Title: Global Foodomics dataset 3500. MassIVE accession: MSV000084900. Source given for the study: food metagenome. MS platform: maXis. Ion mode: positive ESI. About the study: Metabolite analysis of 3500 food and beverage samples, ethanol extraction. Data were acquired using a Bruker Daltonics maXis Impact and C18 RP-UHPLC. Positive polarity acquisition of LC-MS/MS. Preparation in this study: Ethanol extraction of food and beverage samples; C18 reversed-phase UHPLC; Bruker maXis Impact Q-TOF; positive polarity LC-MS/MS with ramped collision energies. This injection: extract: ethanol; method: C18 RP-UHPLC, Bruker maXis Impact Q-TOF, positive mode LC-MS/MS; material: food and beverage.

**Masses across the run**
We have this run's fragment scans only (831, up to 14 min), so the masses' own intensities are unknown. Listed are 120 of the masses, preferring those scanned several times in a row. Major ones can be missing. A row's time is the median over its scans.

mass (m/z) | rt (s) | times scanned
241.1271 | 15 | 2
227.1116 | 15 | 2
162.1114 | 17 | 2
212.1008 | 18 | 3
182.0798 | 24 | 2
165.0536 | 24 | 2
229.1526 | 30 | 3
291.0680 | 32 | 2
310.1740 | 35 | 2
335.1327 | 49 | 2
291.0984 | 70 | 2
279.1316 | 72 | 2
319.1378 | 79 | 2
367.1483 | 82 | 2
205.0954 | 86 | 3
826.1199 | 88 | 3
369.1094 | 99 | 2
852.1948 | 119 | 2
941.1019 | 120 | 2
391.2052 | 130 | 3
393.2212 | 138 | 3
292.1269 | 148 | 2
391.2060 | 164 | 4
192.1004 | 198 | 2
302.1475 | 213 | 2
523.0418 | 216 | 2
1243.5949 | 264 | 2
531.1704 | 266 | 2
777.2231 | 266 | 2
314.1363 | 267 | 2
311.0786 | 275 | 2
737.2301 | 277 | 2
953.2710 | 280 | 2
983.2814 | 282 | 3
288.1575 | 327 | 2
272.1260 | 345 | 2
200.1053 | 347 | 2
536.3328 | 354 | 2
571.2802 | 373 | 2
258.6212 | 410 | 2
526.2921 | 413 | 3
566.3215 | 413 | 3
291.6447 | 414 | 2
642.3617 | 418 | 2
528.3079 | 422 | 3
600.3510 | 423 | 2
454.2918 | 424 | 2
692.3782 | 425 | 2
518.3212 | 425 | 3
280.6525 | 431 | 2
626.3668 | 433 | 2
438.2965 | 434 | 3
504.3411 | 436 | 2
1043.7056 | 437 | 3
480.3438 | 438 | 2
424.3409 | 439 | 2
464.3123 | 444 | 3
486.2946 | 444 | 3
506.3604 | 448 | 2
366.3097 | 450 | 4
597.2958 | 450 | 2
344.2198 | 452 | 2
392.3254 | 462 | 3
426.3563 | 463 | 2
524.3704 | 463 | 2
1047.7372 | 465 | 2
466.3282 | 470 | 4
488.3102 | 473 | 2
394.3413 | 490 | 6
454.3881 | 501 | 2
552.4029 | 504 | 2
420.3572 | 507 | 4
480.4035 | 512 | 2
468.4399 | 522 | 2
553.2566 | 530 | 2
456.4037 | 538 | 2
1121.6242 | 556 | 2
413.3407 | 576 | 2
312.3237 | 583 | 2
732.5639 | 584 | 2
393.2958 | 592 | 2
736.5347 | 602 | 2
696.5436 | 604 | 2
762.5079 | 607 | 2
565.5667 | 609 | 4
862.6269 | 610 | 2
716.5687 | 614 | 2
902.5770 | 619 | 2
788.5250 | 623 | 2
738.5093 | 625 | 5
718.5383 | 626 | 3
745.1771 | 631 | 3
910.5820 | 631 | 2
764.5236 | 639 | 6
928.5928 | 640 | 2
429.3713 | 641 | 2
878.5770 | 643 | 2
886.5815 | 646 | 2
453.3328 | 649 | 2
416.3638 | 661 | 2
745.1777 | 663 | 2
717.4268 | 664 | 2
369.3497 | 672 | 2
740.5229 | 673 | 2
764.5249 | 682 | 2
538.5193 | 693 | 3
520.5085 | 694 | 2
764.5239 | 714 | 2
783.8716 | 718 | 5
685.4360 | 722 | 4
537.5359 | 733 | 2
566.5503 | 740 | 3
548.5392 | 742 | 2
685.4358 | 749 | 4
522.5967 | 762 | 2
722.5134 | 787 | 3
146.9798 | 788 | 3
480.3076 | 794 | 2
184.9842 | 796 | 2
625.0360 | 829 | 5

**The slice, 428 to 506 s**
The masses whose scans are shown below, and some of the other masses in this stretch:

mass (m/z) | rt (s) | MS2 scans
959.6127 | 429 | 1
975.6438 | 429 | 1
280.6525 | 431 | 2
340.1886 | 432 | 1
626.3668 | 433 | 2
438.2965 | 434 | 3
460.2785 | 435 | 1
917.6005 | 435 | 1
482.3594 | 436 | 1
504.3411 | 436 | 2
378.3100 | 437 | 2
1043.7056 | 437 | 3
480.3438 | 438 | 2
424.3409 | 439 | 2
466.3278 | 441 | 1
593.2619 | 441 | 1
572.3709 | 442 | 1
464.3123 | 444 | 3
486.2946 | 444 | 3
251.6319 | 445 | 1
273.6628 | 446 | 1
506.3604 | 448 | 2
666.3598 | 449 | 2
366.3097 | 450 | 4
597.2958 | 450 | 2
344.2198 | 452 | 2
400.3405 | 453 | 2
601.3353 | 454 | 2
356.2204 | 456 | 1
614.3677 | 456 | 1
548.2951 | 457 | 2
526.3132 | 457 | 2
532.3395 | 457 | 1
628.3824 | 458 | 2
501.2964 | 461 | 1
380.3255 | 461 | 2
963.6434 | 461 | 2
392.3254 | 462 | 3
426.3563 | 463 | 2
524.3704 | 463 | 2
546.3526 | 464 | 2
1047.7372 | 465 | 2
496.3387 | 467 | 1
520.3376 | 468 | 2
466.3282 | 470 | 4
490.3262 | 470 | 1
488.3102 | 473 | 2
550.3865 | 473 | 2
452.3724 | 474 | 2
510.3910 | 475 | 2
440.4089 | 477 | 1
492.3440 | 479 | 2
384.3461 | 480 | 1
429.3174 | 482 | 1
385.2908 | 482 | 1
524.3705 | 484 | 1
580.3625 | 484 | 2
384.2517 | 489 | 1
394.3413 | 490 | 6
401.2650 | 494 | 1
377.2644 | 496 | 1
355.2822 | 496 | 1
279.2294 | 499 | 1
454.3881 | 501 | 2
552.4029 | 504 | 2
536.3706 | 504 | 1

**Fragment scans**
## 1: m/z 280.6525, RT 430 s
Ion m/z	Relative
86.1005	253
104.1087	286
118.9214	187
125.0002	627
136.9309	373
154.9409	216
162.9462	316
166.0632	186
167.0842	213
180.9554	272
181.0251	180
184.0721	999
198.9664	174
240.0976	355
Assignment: Likely inorganic or metal-containing ion. A better scan would help confirm this.

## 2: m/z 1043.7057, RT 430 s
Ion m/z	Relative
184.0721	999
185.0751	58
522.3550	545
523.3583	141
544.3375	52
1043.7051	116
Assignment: Composition C52H105N2O14P2+; not identified further. Class: Glycerophospholipids.
Assigned peaks: 184.0721: C5H15NO4P+; 1043.7051: precursor

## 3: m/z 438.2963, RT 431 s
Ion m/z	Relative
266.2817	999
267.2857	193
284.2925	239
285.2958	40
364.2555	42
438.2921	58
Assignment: LPE O-16:1, C21H44NO6P, [M+H]+ (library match). Belongs to ether lysophosphatidylethanolamine.
Assigned peaks: 266.2817: C18H36N+ (C3H9O6P lost); 284.2925: C18H38NO+ (C3H7O5P lost); 438.2921: precursor

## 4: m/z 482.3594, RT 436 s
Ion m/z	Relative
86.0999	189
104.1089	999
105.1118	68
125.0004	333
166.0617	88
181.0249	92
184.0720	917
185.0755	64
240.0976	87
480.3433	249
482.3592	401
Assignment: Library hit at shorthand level: LPC O-16:0 | C24H52NO6P | [M+H]+. Class: ether lysophosphatidylcholine.
Assigned peaks: 125.0004: C2H6O4P+; 166.0617: C5H13NO3P+; 184.0720: C5H15NO4P+; 482.3592: precursor

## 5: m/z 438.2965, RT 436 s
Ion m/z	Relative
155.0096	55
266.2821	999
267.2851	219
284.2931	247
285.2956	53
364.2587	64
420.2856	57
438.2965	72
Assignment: Lipid LPE O-16:1 (C21H44NO6P, [M+H]+), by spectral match. Double-bond position and branching are not determined. Belongs to ether lysophosphatidylethanolamine.
Assigned peaks: 155.0096: C3H8O5P+; 266.2821: C18H36N+ (C3H9O6P lost); 284.2931: C18H38NO+ (C3H7O5P lost); 364.2587: C18H39NO4P+ (C3H6O2 lost); 420.2856: C21H43NO5P+ (H2O lost); 438.2965: precursor

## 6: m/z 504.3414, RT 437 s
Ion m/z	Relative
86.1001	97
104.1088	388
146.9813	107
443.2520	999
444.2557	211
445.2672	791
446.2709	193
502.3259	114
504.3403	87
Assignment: Comes out with scan 4, and together they fit one molecule, C24H52NO6P, as [M+H]+ there and [M+Na]+ here. The ion is then C24H52NNaO6P+.

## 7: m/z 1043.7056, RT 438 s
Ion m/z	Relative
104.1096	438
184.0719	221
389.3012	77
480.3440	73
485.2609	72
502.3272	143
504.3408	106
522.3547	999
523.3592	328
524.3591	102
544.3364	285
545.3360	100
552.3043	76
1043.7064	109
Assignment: Composition C52H105N2O14P2+; not identified further. Much of the strong signal is not assigned to this ion.

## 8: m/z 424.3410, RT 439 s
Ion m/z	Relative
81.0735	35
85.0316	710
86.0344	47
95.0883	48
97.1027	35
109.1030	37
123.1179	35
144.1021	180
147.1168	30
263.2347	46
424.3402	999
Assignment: Composition C25H46NO4+; not identified further.

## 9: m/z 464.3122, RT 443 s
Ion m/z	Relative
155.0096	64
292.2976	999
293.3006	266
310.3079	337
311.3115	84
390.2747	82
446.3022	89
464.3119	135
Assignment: C23H46NO6P, seen as [M+H]+: LPE O-18:2. Class: ether lysophosphatidylethanolamine.
Assigned peaks: 155.0096: C3H8O5P+; 292.2976: C20H38N+ (C3H9O6P lost); 310.3079: C20H40NO+ (C3H7O5P lost); 390.2747: C20H41NO4P+ (C3H6O2 lost); 446.3022: C23H45NO5P+ (H2O lost); 464.3119: precursor

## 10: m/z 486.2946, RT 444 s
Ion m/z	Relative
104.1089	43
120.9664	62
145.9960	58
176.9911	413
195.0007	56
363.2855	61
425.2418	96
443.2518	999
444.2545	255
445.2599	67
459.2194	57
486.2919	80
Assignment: Comes out with scan 9, and together they fit one molecule, C23H46NO6P, as [M+H]+ there and [M+Na]+ here. Likely the lipid LPE O-18:2 (C23H46NO6P, [M+Na]+).
Assigned peaks: 120.9664: C2H2O4P+; 145.9960: C2H6NNaO3P+; 176.9911: C3H7NaO5P+; 363.2855: C21H40NaO3+ (C2H6NO3P lost); 425.2418: C21H39NaO5P+ (C2H7NO lost); 443.2518: C21H41NaO6P+ (C2H5N lost); 486.2919: precursor

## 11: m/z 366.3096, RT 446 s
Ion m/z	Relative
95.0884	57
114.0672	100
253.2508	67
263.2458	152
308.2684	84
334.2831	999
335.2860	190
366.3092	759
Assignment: Tentative composition C21H40N3O2+.
Assigned peaks: 253.2508: C17H33O+ (C4H7N3O lost); 263.2458: C17H31N2+ (C4H9NO2 lost); 308.2684: C18H34N3O+ (C3H6O lost); 334.2831: C20H36N3O+ (CH4O lost); 366.3092: precursor

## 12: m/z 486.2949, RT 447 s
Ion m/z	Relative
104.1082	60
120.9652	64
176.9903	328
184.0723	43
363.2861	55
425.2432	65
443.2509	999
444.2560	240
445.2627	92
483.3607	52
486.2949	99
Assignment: Appears at about the same time as scan 9, and together they fit one molecule, C23H46NO6P, as [M+H]+ there and [M+Na]+ here. Likely the lipid LPE O-18:2 (C23H46NO6P, [M+Na]+).
Assigned peaks: 104.1082: C5H14NO+; 363.2861: C21H40NaO3+ (C2H6NO3P lost); 425.2432: C21H39NaO5P+ (C2H7NO lost); 443.2509: C21H41NaO6P+ (C2H5N lost); 445.2627: C21H43NaO6P+ (C2H3N lost); 486.2949: precursor

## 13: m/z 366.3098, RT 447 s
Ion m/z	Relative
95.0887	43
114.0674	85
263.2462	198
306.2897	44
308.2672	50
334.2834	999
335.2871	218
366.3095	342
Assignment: Likely formula C21H39N3O2 ([M+H]+, ion C21H40N3O2+).
Assigned peaks: 263.2462: C17H31N2+ (C4H9NO2 lost); 306.2897: C19H36N3+ (C2H4O2 lost); 308.2672: C18H34N3O+ (C3H6O lost); 334.2834: C20H36N3O+ (CH4O lost); 366.3095: precursor

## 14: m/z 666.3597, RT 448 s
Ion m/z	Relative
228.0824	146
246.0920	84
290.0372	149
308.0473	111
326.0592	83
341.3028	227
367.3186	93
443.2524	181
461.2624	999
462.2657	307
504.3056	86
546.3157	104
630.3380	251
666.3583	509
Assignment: Likely formula C29H58NO12P ([M+Na]+, ion C29H58NNaO12P+). Class: Glycerophospholipids.
Possible structures for C29H58NO12P [M+Na]+ (probability): 11% CCCCCCCCCCCCCCCCCC(=O)OCC(O)COP(=O)(O)OCCNCC1(O)OCC(O)C(O)C1O; 5% CCCCCCCCCCCCCCCCCC(=O)OCC(O)COP(=O)(O)OCCNC1OC(CO)C(O)C(O)C1O (in silico); 4% CCCCCCCCCCCCCCCCCC(=O)OC(CO)COP(=O)(O)OCCNCC1(O)OCC(O)C(O)C1O; 80% none of these
Assigned peaks: 341.3028: C21H41O3+; 504.3056: C23H48NNaO7P+ (C6H10O5 lost); 666.3583: precursor

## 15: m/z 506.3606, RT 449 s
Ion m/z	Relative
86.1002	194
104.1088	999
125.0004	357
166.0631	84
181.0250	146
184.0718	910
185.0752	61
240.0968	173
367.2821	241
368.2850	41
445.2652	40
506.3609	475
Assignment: Composition C26H53NO6P+; not identified further. Class: Glycerophospholipids.
Assigned peaks: 125.0004: C2H6O4P+; 181.0250: C5H10O5P+; 184.0718: C5H15NO4P+; 240.0968: C8H19NO5P+; 506.3609: precursor

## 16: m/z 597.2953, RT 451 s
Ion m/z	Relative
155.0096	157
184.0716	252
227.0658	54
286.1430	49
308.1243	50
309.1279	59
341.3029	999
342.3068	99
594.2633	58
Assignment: Composition C36H41N2O6+; not identified further. A better scan would help confirm this. Much of the strong signal is not assigned to this ion.

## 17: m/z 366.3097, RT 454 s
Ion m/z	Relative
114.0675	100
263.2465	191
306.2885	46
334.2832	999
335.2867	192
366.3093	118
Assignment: Likely formula C21H39N3O2 ([M+H]+, ion C21H40N3O2+).
Assigned peaks: 263.2465: C17H31N2+ (C4H9NO2 lost); 306.2885: C19H36N3+ (C2H4O2 lost); 334.2832: C20H36N3O+ (CH4O lost); 366.3093: precursor

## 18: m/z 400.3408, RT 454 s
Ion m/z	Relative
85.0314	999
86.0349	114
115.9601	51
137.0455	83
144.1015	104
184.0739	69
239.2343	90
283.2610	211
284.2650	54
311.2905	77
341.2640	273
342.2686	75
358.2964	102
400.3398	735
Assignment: Composition C23H46NO4+; not identified further.

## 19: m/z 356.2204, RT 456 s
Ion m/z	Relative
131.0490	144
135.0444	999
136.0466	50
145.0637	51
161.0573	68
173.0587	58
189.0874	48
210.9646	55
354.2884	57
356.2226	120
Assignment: Composition C22H30NO3+; not identified further. Class: Benzodioxoles.
Assigned peaks: 131.0490: C9H7O+; 135.0444: C8H7O2+; 145.0637: C10H9O+; 173.0587: C11H9O2+ (C11H21NO lost); 356.2226: precursor

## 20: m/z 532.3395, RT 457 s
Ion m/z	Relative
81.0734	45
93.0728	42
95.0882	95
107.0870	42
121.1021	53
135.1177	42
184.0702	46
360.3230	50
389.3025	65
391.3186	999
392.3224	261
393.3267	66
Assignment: Fragments are those of a lysophosphatidylethanolamine. Mass fits LPE 22:3, C27H50NO7P, as [M+H]+.
Assigned peaks: 107.0870: C8H11+; 121.1021: C9H13+; 135.1177: C10H15+; 360.3230: C24H42NO+ (C3H9O6P lost); 389.3025: C25H41O3+; 391.3186: C25H43O3+ (C2H8NO4P lost)

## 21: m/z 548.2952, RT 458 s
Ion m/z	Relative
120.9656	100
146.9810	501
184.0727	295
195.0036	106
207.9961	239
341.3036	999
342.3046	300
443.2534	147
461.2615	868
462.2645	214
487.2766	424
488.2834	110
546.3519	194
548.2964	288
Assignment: A weak lead: LPS 18:0, C24H48NO9P, [M+Na]+.
Assigned peaks: 146.9810: C2H5NaO4P+; 341.3036: C21H41O3+; 487.2766: C23H45NaO7P+ (CH3NO2 lost); 548.2964: precursor

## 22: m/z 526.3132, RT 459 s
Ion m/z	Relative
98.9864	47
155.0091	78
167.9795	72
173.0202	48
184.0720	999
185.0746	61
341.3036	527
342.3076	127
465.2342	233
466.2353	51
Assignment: Appears at about the same time as scan 21, and together they fit one molecule, C24H48NO9P, as [M+Na]+ there and [M+H]+ here. A weak lead: LPS 18:0, C24H48NO9P, [M+H]+.
Assigned peaks: 155.0091: C3H8O5P+; 173.0202: C3H10O6P+; 184.0720: C5H15NO4P+; 341.3036: C21H41O3+ (C3H8NO6P lost)

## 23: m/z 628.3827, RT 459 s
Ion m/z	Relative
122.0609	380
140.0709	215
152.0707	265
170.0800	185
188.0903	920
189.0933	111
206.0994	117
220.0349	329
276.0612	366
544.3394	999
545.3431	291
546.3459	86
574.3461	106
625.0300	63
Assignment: Ranked ion formulas (unconfirmed): C36H54NO8+ 0.12.

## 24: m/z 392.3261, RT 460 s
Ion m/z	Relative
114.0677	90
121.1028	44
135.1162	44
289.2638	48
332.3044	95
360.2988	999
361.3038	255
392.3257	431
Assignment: Losses from the precursor: CH4O to 360.2988. Ranked ion formulas (unconfirmed): C23H42N3O2+ 0.27.

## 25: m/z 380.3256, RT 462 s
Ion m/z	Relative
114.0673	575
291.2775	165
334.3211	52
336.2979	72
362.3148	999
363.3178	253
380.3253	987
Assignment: Likely formula C22H41N3O2 ([M+H]+, ion C22H42N3O2+).
Assigned peaks: 291.2775: C19H35N2+ (C3H7NO2 lost); 334.3211: C21H40N3+ (CH2O2 lost); 336.2979: C20H38N3O+ (C2H4O lost); 362.3148: C22H40N3O+ (H2O lost); 380.3253: precursor

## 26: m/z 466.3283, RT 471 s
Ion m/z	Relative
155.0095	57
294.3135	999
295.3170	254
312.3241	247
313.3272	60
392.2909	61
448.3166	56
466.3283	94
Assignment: Composition C23H49NO6P+; not identified further. Class: Glycerophospholipids.
Assigned peaks: 155.0095: C3H8O5P+; 294.3135: C20H40N+ (C3H9O6P lost); 312.3241: C20H42NO+ (C3H7O5P lost); 392.2909: C20H43NO4P+ (C3H6O2 lost); 448.3166: C23H47NO5P+ (H2O lost); 466.3283: precursor

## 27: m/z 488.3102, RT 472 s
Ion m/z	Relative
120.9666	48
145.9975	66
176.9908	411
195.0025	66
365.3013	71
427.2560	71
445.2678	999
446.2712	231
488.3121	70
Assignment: Likely the lipid LPE O-18:1 (C23H48NO6P, [M+Na]+).
Assigned peaks: 120.9666: C2H2O4P+; 145.9975: C2H6NNaO3P+; 176.9908: C3H7NaO5P+; 365.3013: C21H42NaO3+ (C2H6NO3P lost); 427.2560: C21H41NaO5P+ (C2H7NO lost); 445.2678: C21H43NaO6P+ (C2H5N lost); 488.3121: precursor

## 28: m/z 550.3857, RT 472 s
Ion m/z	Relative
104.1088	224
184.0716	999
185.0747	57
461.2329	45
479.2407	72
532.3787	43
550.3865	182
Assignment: LPC 20:1 or its isomer PC O-20:1, C28H56NO7P, [M+H]+ (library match). The spectrum does not separate it from LPC 20:1. Belongs to lysophosphatidylcholine.
Assigned peaks: 184.0716: C5H15NO4P+; 532.3787: C28H55NO6P+ (H2O lost); 550.3865: precursor

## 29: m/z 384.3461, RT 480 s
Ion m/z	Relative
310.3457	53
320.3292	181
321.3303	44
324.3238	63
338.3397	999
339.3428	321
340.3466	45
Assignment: Likely formula C23H45NO3 ([M+H]+, ion C23H46NO3+).
Possible structures for C23H45NO3 [M+H]+ (probability): 14% 2-amino-8-oxotricosanoic acid, CCCCCCCCCCCCCCCC(=O)CCCCCC(N)C(=O)O; 6% 23-amino-23-oxotricosanoic acid, NC(=O)CCCCCCCCCCCCCCCCCCCCCC(=O)O; 80% none of these
Assigned peaks: 310.3457: C21H44N+ (C2H2O3 lost); 320.3292: C22H42N+ (CH2O2 + H2O lost); 324.3238: C21H42NO+ (C2H4O2 lost); 338.3397: C22H44NO+ (CH2O2 lost)

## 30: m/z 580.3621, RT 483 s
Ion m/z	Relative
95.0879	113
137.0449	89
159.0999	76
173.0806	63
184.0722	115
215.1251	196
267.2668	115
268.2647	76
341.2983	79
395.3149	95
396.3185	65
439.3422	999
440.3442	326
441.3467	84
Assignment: Composition C28H55NO9P+; not identified further. Class: Glycerophospholipids.
Assigned peaks: 137.0449: C4H9O5+; 159.0999: C8H15O3+; 173.0806: C8H13O4+; 184.0722: C5H15NO4P+; 215.1251: C11H19O4+; 267.2668: C18H35O+; 268.2647: C17H34NO+; 395.3149: C24H43O4+ (C4H12NO5P lost); 396.3185: C20H47NO4P+ (C8H8O5 lost); 439.3422: C26H47O5+ (C2H8NO4P lost)

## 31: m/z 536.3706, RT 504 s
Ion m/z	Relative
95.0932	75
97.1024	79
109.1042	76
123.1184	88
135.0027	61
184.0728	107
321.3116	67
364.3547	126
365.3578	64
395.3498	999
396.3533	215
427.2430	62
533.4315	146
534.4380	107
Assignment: Composition C27H55NO7P+; not identified further. Class: Glycerophospholipids.
Assigned peaks: 97.1024: C7H13+; 123.1184: C9H15+; 184.0728: C5H15NO4P+; 321.3116: C22H41O+; 364.3547: C24H46NO+ (C3H9O6P lost); 395.3498: C25H47O3+ (C2H8NO4P lost)

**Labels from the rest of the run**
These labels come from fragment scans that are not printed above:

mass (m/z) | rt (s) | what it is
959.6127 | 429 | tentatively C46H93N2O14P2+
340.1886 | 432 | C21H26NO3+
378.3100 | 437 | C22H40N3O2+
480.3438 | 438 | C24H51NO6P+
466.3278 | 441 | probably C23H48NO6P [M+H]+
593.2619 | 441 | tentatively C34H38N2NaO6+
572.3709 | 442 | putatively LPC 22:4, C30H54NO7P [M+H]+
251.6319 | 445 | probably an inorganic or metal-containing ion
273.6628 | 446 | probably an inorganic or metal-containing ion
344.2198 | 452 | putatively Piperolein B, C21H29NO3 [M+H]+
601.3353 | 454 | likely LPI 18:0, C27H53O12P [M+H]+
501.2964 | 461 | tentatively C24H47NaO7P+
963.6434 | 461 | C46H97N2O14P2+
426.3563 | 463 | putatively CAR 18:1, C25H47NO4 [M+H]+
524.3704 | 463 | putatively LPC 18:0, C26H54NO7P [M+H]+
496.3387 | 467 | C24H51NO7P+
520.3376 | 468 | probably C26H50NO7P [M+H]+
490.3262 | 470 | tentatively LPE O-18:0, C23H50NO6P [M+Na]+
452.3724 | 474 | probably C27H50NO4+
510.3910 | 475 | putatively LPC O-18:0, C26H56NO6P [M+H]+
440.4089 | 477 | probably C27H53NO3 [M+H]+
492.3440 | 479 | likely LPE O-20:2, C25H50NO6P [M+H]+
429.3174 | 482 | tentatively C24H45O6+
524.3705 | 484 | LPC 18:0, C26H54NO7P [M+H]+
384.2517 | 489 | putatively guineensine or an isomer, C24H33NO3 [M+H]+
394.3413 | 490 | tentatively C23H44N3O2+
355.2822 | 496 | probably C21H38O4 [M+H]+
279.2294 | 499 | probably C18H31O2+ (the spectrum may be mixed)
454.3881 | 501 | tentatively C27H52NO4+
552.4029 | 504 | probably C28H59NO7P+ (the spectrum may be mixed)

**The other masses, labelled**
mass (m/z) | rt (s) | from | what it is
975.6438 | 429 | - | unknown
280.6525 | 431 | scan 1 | probably an inorganic or metal-containing ion
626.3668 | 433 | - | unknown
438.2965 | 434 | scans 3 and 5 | putatively LPE O-16:1, C21H44NO6P [M+H]+
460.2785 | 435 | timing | probably [M+Na]+ of the molecule that gives 438.2965 (putatively LPE O-16:1)
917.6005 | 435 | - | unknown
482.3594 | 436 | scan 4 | putatively LPC O-16:0, C24H52NO6P [M+H]+
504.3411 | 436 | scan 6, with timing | probably [M+Na]+ of the molecule that gives 482.3594 (putatively LPC O-16:0)
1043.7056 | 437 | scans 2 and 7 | C52H105N2O14P2+
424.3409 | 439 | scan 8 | probably C25H46NO4+
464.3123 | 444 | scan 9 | putatively LPE O-18:2, C23H46NO6P [M+H]+
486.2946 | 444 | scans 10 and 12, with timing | probably [M+Na]+ of the molecule that gives 464.3123 (putatively LPE O-18:2)
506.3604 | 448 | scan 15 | C26H53NO6P+
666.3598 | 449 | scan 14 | probably C29H58NO12P [M+Na]+
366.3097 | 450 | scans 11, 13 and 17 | probably C21H39N3O2 [M+H]+
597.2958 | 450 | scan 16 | probably C36H41N2O6+ (the spectrum may be mixed)
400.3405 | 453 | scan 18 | probably C23H46NO4+
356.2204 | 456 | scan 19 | C22H30NO3+
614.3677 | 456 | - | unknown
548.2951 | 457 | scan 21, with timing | probably [M+Na]+ of the molecule that gives 526.3132 (tentatively LPS 18:0)
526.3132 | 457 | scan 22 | tentatively LPS 18:0, C24H48NO9P [M+H]+
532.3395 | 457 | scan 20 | LPE 22:3, C27H50NO7P [M+H]+
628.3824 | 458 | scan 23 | unknown
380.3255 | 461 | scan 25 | probably C22H41N3O2 [M+H]+
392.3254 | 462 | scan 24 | unknown
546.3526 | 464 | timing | probably [M+Na]+ of the molecule that gives 524.3704 (putatively LPC 18:0)
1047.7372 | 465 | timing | probably [2M+H]+ of the molecule that gives 524.3704 (putatively LPC 18:0)
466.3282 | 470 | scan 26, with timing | probably [M+H]+ of the molecule that gives 488.3102 (likely LPE O-18:1)
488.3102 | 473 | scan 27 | likely LPE O-18:1, C23H48NO6P [M+Na]+
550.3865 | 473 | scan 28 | putatively LPC 20:1 or its isomer PC O-20:1, C28H56NO7P [M+H]+
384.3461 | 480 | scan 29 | probably C23H45NO3 [M+H]+
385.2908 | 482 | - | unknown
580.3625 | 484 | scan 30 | C28H55NO9P+
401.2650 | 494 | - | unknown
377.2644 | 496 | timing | probably [M+Na]+ of the molecule that gives 355.2822 (C21H38O4)
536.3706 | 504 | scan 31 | C27H55NO7P+

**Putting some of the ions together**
- At 434 s, 2 masses probably come from one molecule, putatively LPE O-16:1 (C21H44NO6P): 438.2965 [M+H]+ and 460.2785 [M+Na]+.
- At 436 s, 2 masses probably come from one molecule, putatively LPC O-16:0 (C24H52NO6P): 482.3594 [M+H]+ and 504.3411 [M+Na]+.
- At 444 s, 2 masses probably come from one molecule, putatively LPE O-18:2 (C23H46NO6P): 464.3123 [M+H]+ and 486.2946 [M+Na]+.
- At 457 s, 2 masses probably come from one molecule, tentatively LPS 18:0 (C24H48NO9P): 526.3132 [M+H]+ and 548.2951 [M+Na]+.
- At 463 s, 3 masses probably come from one molecule, putatively LPC 18:0 (C26H54NO7P): 524.3704 [M+H]+, 546.3526 [M+Na]+ and 1047.7372 [2M+H]+.
- At 473 s, 2 masses probably come from one molecule, likely LPE O-18:1 (C23H48NO6P): 488.3102 [M+Na]+ and 466.3282 [M+H]+.
- At 496 s, 2 masses probably come from one molecule, C21H38O4: 355.2822 [M+H]+ and 377.2644 [M+Na]+.